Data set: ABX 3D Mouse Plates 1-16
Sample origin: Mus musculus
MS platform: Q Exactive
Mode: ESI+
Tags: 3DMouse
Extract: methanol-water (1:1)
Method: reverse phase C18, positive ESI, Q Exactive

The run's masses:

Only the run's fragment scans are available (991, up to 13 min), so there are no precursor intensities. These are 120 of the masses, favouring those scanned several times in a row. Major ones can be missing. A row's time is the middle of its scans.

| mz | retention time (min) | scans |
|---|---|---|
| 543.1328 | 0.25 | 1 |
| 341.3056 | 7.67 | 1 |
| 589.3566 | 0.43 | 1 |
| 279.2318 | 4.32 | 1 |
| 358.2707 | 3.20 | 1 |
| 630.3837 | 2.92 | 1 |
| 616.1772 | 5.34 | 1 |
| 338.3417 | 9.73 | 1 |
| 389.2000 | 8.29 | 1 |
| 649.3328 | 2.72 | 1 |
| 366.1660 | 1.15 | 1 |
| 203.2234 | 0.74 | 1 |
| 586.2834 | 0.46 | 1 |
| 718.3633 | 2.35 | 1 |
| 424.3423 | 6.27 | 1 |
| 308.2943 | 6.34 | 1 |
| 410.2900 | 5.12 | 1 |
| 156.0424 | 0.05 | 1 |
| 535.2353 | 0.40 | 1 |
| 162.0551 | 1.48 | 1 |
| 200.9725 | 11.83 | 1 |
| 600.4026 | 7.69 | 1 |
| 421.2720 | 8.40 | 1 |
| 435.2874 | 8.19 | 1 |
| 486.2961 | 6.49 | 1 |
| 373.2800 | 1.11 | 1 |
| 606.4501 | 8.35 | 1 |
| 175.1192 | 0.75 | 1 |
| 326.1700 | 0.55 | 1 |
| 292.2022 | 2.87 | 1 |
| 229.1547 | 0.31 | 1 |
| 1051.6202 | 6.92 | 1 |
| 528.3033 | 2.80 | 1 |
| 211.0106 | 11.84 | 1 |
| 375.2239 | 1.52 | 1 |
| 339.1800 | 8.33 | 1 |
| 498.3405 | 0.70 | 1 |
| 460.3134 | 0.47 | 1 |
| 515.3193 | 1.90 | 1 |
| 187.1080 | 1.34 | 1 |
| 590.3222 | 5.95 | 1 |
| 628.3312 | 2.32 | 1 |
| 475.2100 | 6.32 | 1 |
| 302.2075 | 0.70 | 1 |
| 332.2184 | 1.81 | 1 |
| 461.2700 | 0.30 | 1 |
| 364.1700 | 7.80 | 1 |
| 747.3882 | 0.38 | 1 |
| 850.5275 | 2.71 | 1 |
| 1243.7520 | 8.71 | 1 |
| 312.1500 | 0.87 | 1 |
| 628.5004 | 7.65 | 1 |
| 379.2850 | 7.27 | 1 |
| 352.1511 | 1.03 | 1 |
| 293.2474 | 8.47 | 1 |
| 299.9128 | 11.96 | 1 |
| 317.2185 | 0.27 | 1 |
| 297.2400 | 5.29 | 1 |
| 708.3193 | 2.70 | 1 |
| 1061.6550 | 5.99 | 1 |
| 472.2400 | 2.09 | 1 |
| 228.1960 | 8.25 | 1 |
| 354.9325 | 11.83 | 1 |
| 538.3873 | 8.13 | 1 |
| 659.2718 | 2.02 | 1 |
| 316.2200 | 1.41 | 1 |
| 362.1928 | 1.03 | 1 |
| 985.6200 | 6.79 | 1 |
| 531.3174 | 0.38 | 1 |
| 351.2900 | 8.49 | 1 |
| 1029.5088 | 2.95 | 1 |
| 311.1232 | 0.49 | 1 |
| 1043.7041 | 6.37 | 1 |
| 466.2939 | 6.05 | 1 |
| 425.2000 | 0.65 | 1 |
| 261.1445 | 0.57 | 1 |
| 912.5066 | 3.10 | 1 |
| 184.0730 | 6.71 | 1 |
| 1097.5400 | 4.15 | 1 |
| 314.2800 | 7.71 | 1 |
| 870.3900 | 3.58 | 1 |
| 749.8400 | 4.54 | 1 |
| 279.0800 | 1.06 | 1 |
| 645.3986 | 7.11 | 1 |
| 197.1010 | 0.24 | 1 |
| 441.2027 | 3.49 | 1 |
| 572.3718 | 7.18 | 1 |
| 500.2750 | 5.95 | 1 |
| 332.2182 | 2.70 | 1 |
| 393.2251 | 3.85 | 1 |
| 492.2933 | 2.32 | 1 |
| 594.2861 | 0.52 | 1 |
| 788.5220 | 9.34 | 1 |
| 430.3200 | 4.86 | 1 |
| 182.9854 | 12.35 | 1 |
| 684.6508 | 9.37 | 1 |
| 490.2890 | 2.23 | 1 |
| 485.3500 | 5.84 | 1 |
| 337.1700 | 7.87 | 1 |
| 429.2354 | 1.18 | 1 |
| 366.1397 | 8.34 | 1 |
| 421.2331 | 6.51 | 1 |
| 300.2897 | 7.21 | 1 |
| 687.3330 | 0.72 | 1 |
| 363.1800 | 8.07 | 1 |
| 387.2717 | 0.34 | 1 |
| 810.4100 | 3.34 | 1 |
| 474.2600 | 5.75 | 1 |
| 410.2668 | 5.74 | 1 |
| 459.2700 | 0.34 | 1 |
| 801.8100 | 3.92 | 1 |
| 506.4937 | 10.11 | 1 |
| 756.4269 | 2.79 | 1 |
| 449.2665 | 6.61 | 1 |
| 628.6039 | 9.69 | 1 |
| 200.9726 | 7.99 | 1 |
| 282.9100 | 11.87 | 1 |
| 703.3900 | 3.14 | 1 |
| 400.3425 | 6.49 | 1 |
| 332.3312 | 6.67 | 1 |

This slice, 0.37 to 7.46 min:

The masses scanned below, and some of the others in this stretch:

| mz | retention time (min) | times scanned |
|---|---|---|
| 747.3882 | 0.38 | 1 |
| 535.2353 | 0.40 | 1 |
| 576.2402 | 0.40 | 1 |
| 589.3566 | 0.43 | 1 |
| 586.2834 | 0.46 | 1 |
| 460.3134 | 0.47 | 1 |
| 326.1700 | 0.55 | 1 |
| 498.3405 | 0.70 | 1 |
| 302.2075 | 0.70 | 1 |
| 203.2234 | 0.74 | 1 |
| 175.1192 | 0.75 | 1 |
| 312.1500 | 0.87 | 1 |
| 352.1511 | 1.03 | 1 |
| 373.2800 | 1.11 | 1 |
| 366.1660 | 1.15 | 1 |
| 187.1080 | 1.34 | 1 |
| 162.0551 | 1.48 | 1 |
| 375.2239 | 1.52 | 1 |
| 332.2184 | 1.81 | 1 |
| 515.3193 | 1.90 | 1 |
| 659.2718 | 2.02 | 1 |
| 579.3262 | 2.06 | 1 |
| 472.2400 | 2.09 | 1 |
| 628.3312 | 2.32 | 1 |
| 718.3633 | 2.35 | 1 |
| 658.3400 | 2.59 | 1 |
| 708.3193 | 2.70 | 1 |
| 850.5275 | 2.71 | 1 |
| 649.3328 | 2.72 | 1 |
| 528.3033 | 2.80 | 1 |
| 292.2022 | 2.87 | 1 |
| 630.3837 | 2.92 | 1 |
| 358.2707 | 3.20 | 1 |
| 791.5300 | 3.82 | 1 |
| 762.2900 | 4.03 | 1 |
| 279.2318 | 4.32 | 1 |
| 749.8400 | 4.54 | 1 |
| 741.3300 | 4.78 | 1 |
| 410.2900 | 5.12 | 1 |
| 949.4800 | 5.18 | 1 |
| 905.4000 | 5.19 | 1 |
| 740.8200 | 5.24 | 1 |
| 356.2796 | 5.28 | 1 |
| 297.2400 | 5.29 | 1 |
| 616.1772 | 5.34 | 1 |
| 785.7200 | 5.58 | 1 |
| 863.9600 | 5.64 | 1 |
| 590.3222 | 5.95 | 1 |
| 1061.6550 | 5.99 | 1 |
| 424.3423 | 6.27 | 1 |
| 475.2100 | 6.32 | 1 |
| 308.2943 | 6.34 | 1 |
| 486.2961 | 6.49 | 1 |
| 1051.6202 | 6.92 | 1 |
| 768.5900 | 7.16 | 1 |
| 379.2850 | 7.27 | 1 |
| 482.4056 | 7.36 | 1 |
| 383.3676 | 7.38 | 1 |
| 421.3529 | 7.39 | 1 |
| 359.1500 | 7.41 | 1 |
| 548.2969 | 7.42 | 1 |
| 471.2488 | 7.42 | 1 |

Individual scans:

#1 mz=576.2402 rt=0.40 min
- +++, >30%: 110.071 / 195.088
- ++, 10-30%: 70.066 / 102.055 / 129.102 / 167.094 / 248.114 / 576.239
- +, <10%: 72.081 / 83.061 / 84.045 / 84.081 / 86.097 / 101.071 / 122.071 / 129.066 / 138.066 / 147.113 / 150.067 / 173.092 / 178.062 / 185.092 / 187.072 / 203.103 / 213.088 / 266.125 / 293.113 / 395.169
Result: C25H34N7O9+; most likely C25H33N7O9 as [M+H]+. No structure assigned.
Candidates for C25H33N7O9 [M+H]+, with the chance of each:
  0.18 CC(NC(=O)CNC(=O)C(N)Cc1cnc[nH]1)C(=O)NC(CCC(=O)O)C(=O)NC(Cc1ccc(O)cc1)C(=O)O (in silico)
  0.82 other
Annotated peaks:
  576.239 = C25H34N7O9+ (precursor)
  203.103 = C8H15N2O4+
  195.088 = C8H11N4O2+
  167.094 = C7H11N4O+
  150.067 = C7H8N3O+
  129.102 = C6H13N2O+
  129.066 = C5H9N2O2+
  122.071 = C6H8N3+
  110.071 = C5H8N3+
  102.055 = C4H8NO2+
  101.071 = C4H9N2O+
  86.097 = C5H12N+
  84.081 = C5H10N+
  84.045 = C4H6NO+
  72.081 = C4H10N+
  70.066 = C4H8N+

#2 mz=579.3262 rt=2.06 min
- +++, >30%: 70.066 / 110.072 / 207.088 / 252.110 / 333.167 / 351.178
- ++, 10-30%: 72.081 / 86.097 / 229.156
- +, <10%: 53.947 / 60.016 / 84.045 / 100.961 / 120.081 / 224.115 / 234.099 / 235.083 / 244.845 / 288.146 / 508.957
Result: C26H43N8O7+; most likely C26H42N8O7 as [M+H]+. No structure assigned.
Annotated peaks:
  351.178 = C15H23N6O4+
  252.110 = C10H14N5O3+
  234.099 = C10H12N5O2+
  229.156 = C11H21N2O3+
  224.115 = C9H14N5O2+
  207.088 = C9H11N4O2+
  120.081 = C8H10N+
  110.072 = C5H8N3+
  86.097 = C5H12N+
  84.045 = C4H6NO+
  72.081 = C4H10N+
  70.066 = C4H8N+

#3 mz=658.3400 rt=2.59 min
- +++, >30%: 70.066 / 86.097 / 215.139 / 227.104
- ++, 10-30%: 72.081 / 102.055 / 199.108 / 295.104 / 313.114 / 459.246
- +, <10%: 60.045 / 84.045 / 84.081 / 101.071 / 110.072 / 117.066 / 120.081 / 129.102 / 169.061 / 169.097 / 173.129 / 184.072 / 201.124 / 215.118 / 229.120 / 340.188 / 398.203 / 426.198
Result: C28H48N7O11+; most likely C28H47N7O11 as [M+H]+. No structure assigned.
Annotated peaks:
  459.246 = C20H35N4O8+
  295.104 = C12H15N4O5+
  215.139 = C10H19N2O3+
  201.124 = C9H17N2O3+
  199.108 = C9H15N2O3+
  184.072 = C7H10N3O3+
  173.129 = C8H17N2O2+
  169.097 = C8H13N2O2+
  129.102 = C6H13N2O+
  117.066 = C4H9N2O2+
  110.072 = C5H8N3+
  102.055 = C4H8NO2+
  86.097 = C5H12N+
  84.081 = C5H10N+
  84.045 = C4H6NO+
  72.081 = C4H10N+
  70.066 = C4H8N+

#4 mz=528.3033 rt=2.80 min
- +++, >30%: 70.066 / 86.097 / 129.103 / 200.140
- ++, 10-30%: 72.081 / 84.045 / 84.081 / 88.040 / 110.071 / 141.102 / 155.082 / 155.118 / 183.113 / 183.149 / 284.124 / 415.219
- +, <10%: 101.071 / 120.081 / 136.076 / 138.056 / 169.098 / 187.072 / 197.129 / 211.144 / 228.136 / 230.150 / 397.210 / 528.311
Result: C24H42N5O8+; most likely C24H41N5O8 as [M+H]+. No structure assigned.
Annotated peaks:
  415.219 = C18H31N4O7+
  284.124 = C12H18N3O5+
  230.150 = C10H20N3O3+
  211.144 = C11H19N2O2+
  200.140 = C9H18N3O2+
  197.129 = C10H17N2O2+
  187.072 = C7H11N2O4+
  183.149 = C10H19N2O+
  183.113 = C9H15N2O2+
  169.098 = C8H13N2O2+
  155.118 = C8H15N2O+
  155.082 = C7H11N2O2+
  141.102 = C7H13N2O+
  138.056 = C7H8NO2+
  136.076 = C8H10NO+
  129.103 = C6H13N2O+
  120.081 = C8H10N+
  110.071 = C5H8N3+
  101.071 = C4H9N2O+
  88.040 = C3H6NO2+
  86.097 = C5H12N+
  84.081 = C5H10N+
  84.045 = C4H6NO+
  72.081 = C4H10N+
  70.066 = C4H8N+

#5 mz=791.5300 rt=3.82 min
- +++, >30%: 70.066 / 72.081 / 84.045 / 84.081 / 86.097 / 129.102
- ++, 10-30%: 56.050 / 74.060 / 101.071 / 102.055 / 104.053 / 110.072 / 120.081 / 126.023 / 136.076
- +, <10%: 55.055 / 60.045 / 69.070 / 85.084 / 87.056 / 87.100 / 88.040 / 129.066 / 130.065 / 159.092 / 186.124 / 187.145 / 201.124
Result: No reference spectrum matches. No confident formula. By mass alone: 159.092 C10H11N2+, 136.076 C8H10NO+, 129.102 C6H13N2O+, 120.081 C8H10N+, 110.072 C5H8N3+, 102.055 C4H8NO2+, 101.071 C4H9N2O+, 87.056 C3H7N2O+, 86.097 C5H12N+, 84.081 C5H10N+, 84.045 C4H6NO+, 74.060 C3H8NO+, 72.081 C4H10N+, 70.066 C4H8N+, 69.070 C5H9+, 60.045 C2H6NO+, 56.050 C3H6N+, 55.055 C4H7+. Possible markers: 136.076 (tyrosine immonium), 120.081 (phenylalanine immonium), 110.072 (histidine immonium).

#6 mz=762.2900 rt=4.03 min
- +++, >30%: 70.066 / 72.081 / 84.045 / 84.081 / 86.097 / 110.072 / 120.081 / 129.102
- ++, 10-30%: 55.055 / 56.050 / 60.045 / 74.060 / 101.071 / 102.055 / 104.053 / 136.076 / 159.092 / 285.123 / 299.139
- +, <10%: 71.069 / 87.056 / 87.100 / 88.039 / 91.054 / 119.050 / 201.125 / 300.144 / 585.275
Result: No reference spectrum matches. No confident formula. By mass alone: 159.092 C10H11N2+, 136.076 C8H10NO+, 129.102 C6H13N2O+, 120.081 C8H10N+, 110.072 C5H8N3+, 102.055 C4H8NO2+, 101.071 C4H9N2O+, 87.056 C3H7N2O+, 86.097 C5H12N+, 84.081 C5H10N+, 84.045 C4H6NO+, 74.060 C3H8NO+, 72.081 C4H10N+, 70.066 C4H8N+, 60.045 C2H6NO+, 56.050 C3H6N+, 55.055 C4H7+. Possible markers: 159.092 (tryptophan immonium), 136.076 (tyrosine immonium), 120.081 (phenylalanine immonium).

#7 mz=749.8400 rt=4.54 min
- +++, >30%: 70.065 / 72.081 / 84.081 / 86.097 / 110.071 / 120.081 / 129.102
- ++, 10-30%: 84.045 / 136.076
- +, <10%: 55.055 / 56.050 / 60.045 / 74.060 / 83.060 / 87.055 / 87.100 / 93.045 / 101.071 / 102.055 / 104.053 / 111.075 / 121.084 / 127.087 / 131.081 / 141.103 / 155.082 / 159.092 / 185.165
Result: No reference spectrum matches. No confident formula. By mass alone: 136.076 C8H10NO+, 129.102 C6H13N2O+, 120.081 C8H10N+, 110.071 C5H8N3+, 102.055 C4H8NO2+, 86.097 C5H12N+, 84.081 C5H10N+, 84.045 C4H6NO+, 74.060 C3H8NO+, 72.081 C4H10N+, 70.065 C4H8N+, 60.045 C2H6NO+, 56.050 C3H6N+, 55.055 C4H7+. Possible markers: 136.076 (tyrosine immonium), 120.081 (phenylalanine immonium), 110.071 (histidine immonium).

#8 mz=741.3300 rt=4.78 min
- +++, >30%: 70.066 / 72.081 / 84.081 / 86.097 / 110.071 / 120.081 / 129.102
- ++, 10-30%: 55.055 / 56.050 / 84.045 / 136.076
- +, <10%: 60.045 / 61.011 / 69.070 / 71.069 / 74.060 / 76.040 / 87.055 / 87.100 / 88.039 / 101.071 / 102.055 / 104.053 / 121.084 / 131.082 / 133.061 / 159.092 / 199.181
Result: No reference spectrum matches. No confident formula. By mass alone: 136.076 C8H10NO+, 129.102 C6H13N2O+, 120.081 C8H10N+, 110.071 C5H8N3+, 102.055 C4H8NO2+, 101.071 C4H9N2O+, 88.039 C3H6NO2+, 87.055 C3H7N2O+, 86.097 C5H12N+, 84.081 C5H10N+, 84.045 C4H6NO+, 76.040 C2H6NO2+, 74.060 C3H8NO+, 72.081 C4H10N+, 70.066 C4H8N+, 69.070 C5H9+, 60.045 C2H6NO+, 56.050 C3H6N+, 55.055 C4H7+. Possible markers: 136.076 (tyrosine immonium), 120.081 (phenylalanine immonium), 110.071 (histidine immonium).

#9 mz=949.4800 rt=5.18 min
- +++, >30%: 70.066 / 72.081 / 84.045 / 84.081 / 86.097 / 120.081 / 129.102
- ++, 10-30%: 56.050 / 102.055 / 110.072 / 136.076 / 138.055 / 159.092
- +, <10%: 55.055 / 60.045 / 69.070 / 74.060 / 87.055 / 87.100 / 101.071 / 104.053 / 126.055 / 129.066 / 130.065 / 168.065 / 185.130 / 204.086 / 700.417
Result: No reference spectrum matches. No confident formula. By mass alone: 159.092 C10H11N2+, 138.055 C7H8NO2+, 136.076 C8H10NO+, 130.065 C9H8N+, 129.102 C6H13N2O+, 120.081 C8H10N+, 110.072 C5H8N3+, 102.055 C4H8NO2+, 101.071 C4H9N2O+, 87.055 C3H7N2O+, 86.097 C5H12N+, 84.081 C5H10N+, 84.045 C4H6NO+, 74.060 C3H8NO+, 72.081 C4H10N+, 70.066 C4H8N+, 69.070 C5H9+, 56.050 C3H6N+, 55.055 C4H7+. Possible markers: 136.076 (tyrosine immonium), 120.081 (phenylalanine immonium), 110.072 (histidine immonium).

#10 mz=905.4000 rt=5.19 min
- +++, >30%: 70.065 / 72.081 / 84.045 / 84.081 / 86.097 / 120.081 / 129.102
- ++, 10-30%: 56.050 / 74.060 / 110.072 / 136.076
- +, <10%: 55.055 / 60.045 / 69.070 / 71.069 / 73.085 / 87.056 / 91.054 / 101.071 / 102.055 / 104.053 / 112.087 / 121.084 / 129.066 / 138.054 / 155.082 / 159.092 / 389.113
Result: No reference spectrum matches. No confident formula. By mass alone: 129.102 C6H13N2O+, 120.081 C8H10N+, 110.072 C5H8N3+, 102.055 C4H8NO2+, 86.097 C5H12N+, 84.081 C5H10N+, 84.045 C4H6NO+, 74.060 C3H8NO+, 72.081 C4H10N+, 70.065 C4H8N+, 56.050 C3H6N+, 55.055 C4H7+. Possible markers: 120.081 (phenylalanine immonium), 110.072 (histidine immonium), 86.097 (leucine or isoleucine immonium).

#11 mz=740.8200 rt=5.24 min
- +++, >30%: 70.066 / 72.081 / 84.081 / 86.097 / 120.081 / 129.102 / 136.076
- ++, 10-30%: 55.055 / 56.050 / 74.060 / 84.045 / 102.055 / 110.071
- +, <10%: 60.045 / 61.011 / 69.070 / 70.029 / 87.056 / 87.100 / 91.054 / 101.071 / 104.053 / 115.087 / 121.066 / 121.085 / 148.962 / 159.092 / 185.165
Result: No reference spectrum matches. No confident formula. By mass alone: 136.076 C8H10NO+, 129.102 C6H13N2O+, 120.081 C8H10N+, 110.071 C5H8N3+, 102.055 C4H8NO2+, 101.071 C4H9N2O+, 87.056 C3H7N2O+, 86.097 C5H12N+, 84.081 C5H10N+, 84.045 C4H6NO+, 74.060 C3H8NO+, 72.081 C4H10N+, 70.066 C4H8N+, 69.070 C5H9+, 56.050 C3H6N+, 55.055 C4H7+. Possible markers: 136.076 (tyrosine immonium), 120.081 (phenylalanine immonium), 110.071 (histidine immonium).

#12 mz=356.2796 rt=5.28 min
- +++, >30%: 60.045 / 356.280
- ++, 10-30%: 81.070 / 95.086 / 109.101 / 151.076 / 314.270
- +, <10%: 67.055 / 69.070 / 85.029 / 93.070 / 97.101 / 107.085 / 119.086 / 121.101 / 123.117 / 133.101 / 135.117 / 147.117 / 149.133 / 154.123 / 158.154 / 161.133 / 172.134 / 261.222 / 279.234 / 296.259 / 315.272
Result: Ion formula C20H38NO4+; adduct and structure open.
Annotated peaks:
  356.280 = C20H38NO4+ (precursor)
  314.270 = C18H36NO3+ loss of C2H2O
  296.259 = C18H34NO2+ loss of C2H4O2
  261.222 = C18H29O+
  172.134 = C9H18NO2+
  161.133 = C12H17+
  158.154 = C9H20NO+
  154.123 = C9H16NO+
  151.076 = C9H11O2+
  149.133 = C11H17+
  147.117 = C11H15+
  135.117 = C10H15+
  133.101 = C10H13+
  123.117 = C9H15+
  121.101 = C9H13+
  119.086 = C9H11+
  109.101 = C8H13+
  107.085 = C8H11+
  97.101 = C7H13+
  95.086 = C7H11+
  93.070 = C7H9+
  85.029 = C4H5O2+
  81.070 = C6H9+
  69.070 = C5H9+
  67.055 = C5H7+
  60.045 = C2H6NO+

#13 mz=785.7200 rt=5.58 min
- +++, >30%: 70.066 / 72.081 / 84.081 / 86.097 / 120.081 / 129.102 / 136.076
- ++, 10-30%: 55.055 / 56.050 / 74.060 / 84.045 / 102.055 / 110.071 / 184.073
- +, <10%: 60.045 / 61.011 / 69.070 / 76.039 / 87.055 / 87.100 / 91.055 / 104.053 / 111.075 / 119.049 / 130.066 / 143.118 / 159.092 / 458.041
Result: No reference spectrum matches. No confident formula. By mass alone: 159.092 C10H11N2+, 136.076 C8H10NO+, 129.102 C6H13N2O+, 120.081 C8H10N+, 110.071 C5H8N3+, 102.055 C4H8NO2+, 87.055 C3H7N2O+, 86.097 C5H12N+, 84.081 C5H10N+, 84.045 C4H6NO+, 74.060 C3H8NO+, 72.081 C4H10N+, 70.066 C4H8N+, 69.070 C5H9+, 56.050 C3H6N+, 55.055 C4H7+. Possible markers: 136.076 (tyrosine immonium), 120.081 (phenylalanine immonium), 110.071 (histidine immonium).

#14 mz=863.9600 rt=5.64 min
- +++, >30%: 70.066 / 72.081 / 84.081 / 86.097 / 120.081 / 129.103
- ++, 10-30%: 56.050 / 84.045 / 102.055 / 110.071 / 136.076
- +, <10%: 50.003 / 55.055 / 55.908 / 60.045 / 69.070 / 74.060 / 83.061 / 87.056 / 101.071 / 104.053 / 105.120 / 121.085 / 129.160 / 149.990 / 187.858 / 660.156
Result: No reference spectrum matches. No confident formula. By mass alone: 136.076 C8H10NO+, 129.103 C6H13N2O+, 120.081 C8H10N+, 110.071 C5H8N3+, 102.055 C4H8NO2+, 101.071 C4H9N2O+, 86.097 C5H12N+, 84.081 C5H10N+, 84.045 C4H6NO+, 74.060 C3H8NO+, 72.081 C4H10N+, 70.066 C4H8N+, 60.045 C2H6NO+, 56.050 C3H6N+, 55.055 C4H7+. Possible markers: 136.076 (tyrosine immonium), 120.081 (phenylalanine immonium), 110.071 (histidine immonium).

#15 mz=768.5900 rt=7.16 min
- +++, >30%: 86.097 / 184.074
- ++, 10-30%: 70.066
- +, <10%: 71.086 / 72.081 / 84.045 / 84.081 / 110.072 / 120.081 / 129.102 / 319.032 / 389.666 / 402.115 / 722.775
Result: Lipid: PC O-36:4 (C44H82NO7P, [M+H]+).
Annotated peaks:
  184.074 = C5H15NO4P+
  120.081 = C8H10N+
  86.097 = C5H12N+
  84.081 = C5H10N+
  84.045 = C4H6NO+
  72.081 = C4H10N+
  70.066 = C4H8N+

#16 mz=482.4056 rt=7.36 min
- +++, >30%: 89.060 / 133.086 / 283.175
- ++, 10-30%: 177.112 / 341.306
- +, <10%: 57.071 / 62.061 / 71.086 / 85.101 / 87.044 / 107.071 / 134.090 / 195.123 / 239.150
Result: C25H56NO7+; most likely C25H52O7 as [M+NH4]+. No structure assigned.
Candidates for C25H52O7 [M+NH4]+, with the chance of each:
  0.27 CCCCCCCCCCCCCOCCOCCOCCOCCOCCOCCO
  0.08 CCCCCCCCCCCC(C)OCCOCCOCCOCCOCCOCCO (in silico)
  0.65 other
Annotated peaks:
  283.175 = C12H27O7+

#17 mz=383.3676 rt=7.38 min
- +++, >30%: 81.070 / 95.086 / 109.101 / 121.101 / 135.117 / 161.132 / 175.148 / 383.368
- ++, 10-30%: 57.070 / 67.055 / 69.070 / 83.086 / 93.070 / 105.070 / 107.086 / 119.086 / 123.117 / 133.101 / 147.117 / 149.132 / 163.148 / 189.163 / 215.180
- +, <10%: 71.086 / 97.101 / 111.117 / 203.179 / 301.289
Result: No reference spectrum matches. No confident formula. By mass alone: 163.148 C12H19+, 161.132 C12H17+, 149.132 C11H17+, 147.117 C11H15+, 135.117 C10H15+, 133.101 C10H13+, 123.117 C9H15+, 121.101 C9H13+, 119.086 C9H11+, 111.117 C8H15+, 109.101 C8H13+, 107.086 C8H11+, 105.070 C8H9+, 97.101 C7H13+, 95.086 C7H11+, 93.070 C7H9+, 83.086 C6H11+, 81.070 C6H9+, 71.086 C5H11+, 69.070 C5H9+, 67.055 C5H7+, 57.070 C4H9+.

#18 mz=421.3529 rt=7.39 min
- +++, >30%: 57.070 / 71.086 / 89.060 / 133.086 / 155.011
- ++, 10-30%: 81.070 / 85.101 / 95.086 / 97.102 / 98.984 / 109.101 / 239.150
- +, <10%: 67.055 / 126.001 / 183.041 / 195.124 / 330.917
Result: Ion formula probably C23H49O6+.
Annotated peaks:
  239.150 = C10H23O6+
  195.124 = C8H19O5+
  109.101 = C8H13+
  97.102 = C7H13+
  95.086 = C7H11+
  85.101 = C6H13+
  81.070 = C6H9+
  71.086 = C5H11+
  67.055 = C5H7+
  57.070 = C4H9+

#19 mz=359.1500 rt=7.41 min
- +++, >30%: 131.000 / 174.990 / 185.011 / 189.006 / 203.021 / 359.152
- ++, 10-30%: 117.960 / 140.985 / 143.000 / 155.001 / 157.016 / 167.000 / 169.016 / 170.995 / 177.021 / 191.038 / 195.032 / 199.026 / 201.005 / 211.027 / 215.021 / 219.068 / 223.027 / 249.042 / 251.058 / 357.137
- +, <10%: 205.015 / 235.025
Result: Reads as metal adduct ion.

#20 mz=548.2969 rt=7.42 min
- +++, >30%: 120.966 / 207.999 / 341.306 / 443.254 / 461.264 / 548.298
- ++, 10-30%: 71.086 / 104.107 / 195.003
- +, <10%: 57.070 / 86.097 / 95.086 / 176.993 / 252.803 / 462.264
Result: A weak lead: LPS 18:0, C24H48NO9P, [M+Na]+.
Annotated peaks:
  548.298 = C24H48NNaO9P+ (precursor)
  462.264 = C22H41NO7P+
  461.264 = C21H43NaO7P+ loss of C3H5NO2
  443.254 = C21H41NaO6P+
  341.306 = C21H41O3+
  207.999 = C3H8NNaO6P+
  195.003 = C3H9NaO6P+
  176.993 = C3H7NaO5P+
  104.107 = C5H14NO+
  95.086 = C7H11+
  86.097 = C5H12N+
  71.086 = C5H11+
  57.070 = C4H9+

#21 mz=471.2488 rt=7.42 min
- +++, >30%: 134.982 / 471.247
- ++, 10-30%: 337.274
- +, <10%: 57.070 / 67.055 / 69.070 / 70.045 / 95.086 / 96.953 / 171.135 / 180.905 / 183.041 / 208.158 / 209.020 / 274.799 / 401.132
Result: Tentatively CCCCCC=CCC=CCCCCCCCC(=O)OCC(O)COP(=O)(O)OC or a related isomer (C22H41O7P, [M+Na]+). Likely class: Glycerophospholipids.
Candidates for C22H41O7P [M+Na]+, with the chance of each:
  0.35 CCCCCC=CCC=CCCCCCCCC(=O)OCC(O)COP(=O)(O)OC
  0.05 CCCCCC=CCC=CCCCCCCCC(=O)OC(CO)COP(=O)(O)OC (in silico)
  0.60 other
Annotated peaks:
  471.247 = C22H41NaO7P+ (precursor)
  337.274 = C21H37O3+
  134.982 = CH5NaO4P+
  95.086 = C7H11+
  69.070 = C5H9+
  67.055 = C5H7+
  57.070 = C4H9+

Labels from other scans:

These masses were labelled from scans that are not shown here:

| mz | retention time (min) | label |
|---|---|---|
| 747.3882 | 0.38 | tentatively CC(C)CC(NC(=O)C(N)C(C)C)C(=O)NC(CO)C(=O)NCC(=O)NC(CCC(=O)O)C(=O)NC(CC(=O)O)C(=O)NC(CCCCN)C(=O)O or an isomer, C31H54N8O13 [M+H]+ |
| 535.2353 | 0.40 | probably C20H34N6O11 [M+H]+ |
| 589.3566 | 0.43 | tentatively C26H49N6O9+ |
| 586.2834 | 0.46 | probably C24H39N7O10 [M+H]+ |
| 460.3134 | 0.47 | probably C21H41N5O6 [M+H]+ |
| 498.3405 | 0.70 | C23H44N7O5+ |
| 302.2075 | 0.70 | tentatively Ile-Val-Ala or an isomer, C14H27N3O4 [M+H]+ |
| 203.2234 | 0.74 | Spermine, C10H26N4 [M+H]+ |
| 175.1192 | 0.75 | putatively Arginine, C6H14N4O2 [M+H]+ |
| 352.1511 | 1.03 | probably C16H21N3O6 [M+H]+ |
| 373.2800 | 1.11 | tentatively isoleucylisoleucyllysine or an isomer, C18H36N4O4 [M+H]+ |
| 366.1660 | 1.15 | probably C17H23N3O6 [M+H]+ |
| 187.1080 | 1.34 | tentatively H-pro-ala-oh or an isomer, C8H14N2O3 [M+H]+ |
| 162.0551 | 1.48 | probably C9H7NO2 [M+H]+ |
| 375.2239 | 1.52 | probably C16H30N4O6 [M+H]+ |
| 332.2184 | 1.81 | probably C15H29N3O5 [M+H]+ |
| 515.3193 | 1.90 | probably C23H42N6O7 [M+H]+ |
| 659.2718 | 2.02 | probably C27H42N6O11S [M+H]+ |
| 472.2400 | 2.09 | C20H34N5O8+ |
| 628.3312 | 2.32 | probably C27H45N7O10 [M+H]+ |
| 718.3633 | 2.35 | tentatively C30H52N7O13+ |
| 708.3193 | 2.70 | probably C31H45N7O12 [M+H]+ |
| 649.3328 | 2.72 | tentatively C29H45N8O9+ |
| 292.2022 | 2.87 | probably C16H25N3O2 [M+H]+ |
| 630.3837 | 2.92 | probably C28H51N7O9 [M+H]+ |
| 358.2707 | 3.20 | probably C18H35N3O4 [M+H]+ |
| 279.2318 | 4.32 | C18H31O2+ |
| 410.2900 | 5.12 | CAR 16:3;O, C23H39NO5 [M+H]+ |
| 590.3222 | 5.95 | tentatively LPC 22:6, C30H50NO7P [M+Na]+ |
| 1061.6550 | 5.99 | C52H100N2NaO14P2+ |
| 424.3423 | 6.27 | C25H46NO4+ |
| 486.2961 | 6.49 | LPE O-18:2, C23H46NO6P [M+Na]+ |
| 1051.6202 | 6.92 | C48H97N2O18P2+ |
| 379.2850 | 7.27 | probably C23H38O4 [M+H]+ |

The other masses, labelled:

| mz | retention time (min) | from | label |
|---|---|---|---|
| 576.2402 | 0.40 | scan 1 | probably C25H33N7O9 [M+H]+ |
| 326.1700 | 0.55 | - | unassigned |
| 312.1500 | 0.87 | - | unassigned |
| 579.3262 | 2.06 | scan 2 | probably C26H42N8O7 [M+H]+ |
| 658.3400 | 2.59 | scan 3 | probably C28H47N7O11 [M+H]+ |
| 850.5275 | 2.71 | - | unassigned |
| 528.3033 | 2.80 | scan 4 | probably C24H41N5O8 [M+H]+ |
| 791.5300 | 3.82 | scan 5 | unassigned |
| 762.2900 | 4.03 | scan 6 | unassigned |
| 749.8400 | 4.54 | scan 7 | unassigned |
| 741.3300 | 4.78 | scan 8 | unassigned |
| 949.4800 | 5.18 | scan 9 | unassigned |
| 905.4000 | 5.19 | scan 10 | unassigned |
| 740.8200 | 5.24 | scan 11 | unassigned |
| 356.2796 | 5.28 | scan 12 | C20H38NO4+ |
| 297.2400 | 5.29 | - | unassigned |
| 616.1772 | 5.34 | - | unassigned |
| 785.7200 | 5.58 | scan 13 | unassigned |
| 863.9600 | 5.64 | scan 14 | unassigned |
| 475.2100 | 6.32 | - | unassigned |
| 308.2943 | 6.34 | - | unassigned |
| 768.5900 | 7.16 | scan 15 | PC O-36:4, C44H82NO7P [M+H]+ |
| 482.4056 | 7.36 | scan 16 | probably C25H52O7 [M+NH4]+ |
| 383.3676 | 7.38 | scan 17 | unassigned |
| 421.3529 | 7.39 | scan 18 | tentatively C23H49O6+ |
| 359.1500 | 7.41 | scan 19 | probably a metal adduct ion |
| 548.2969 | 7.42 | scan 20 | tentatively LPS 18:0, C24H48NO9P [M+Na]+ |
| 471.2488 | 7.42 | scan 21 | tentatively CCCCCC=CCC=CCCCCCCCC(=O)OCC(O)COP(=O)(O)OC or an isomer, C22H41O7P [M+Na]+ |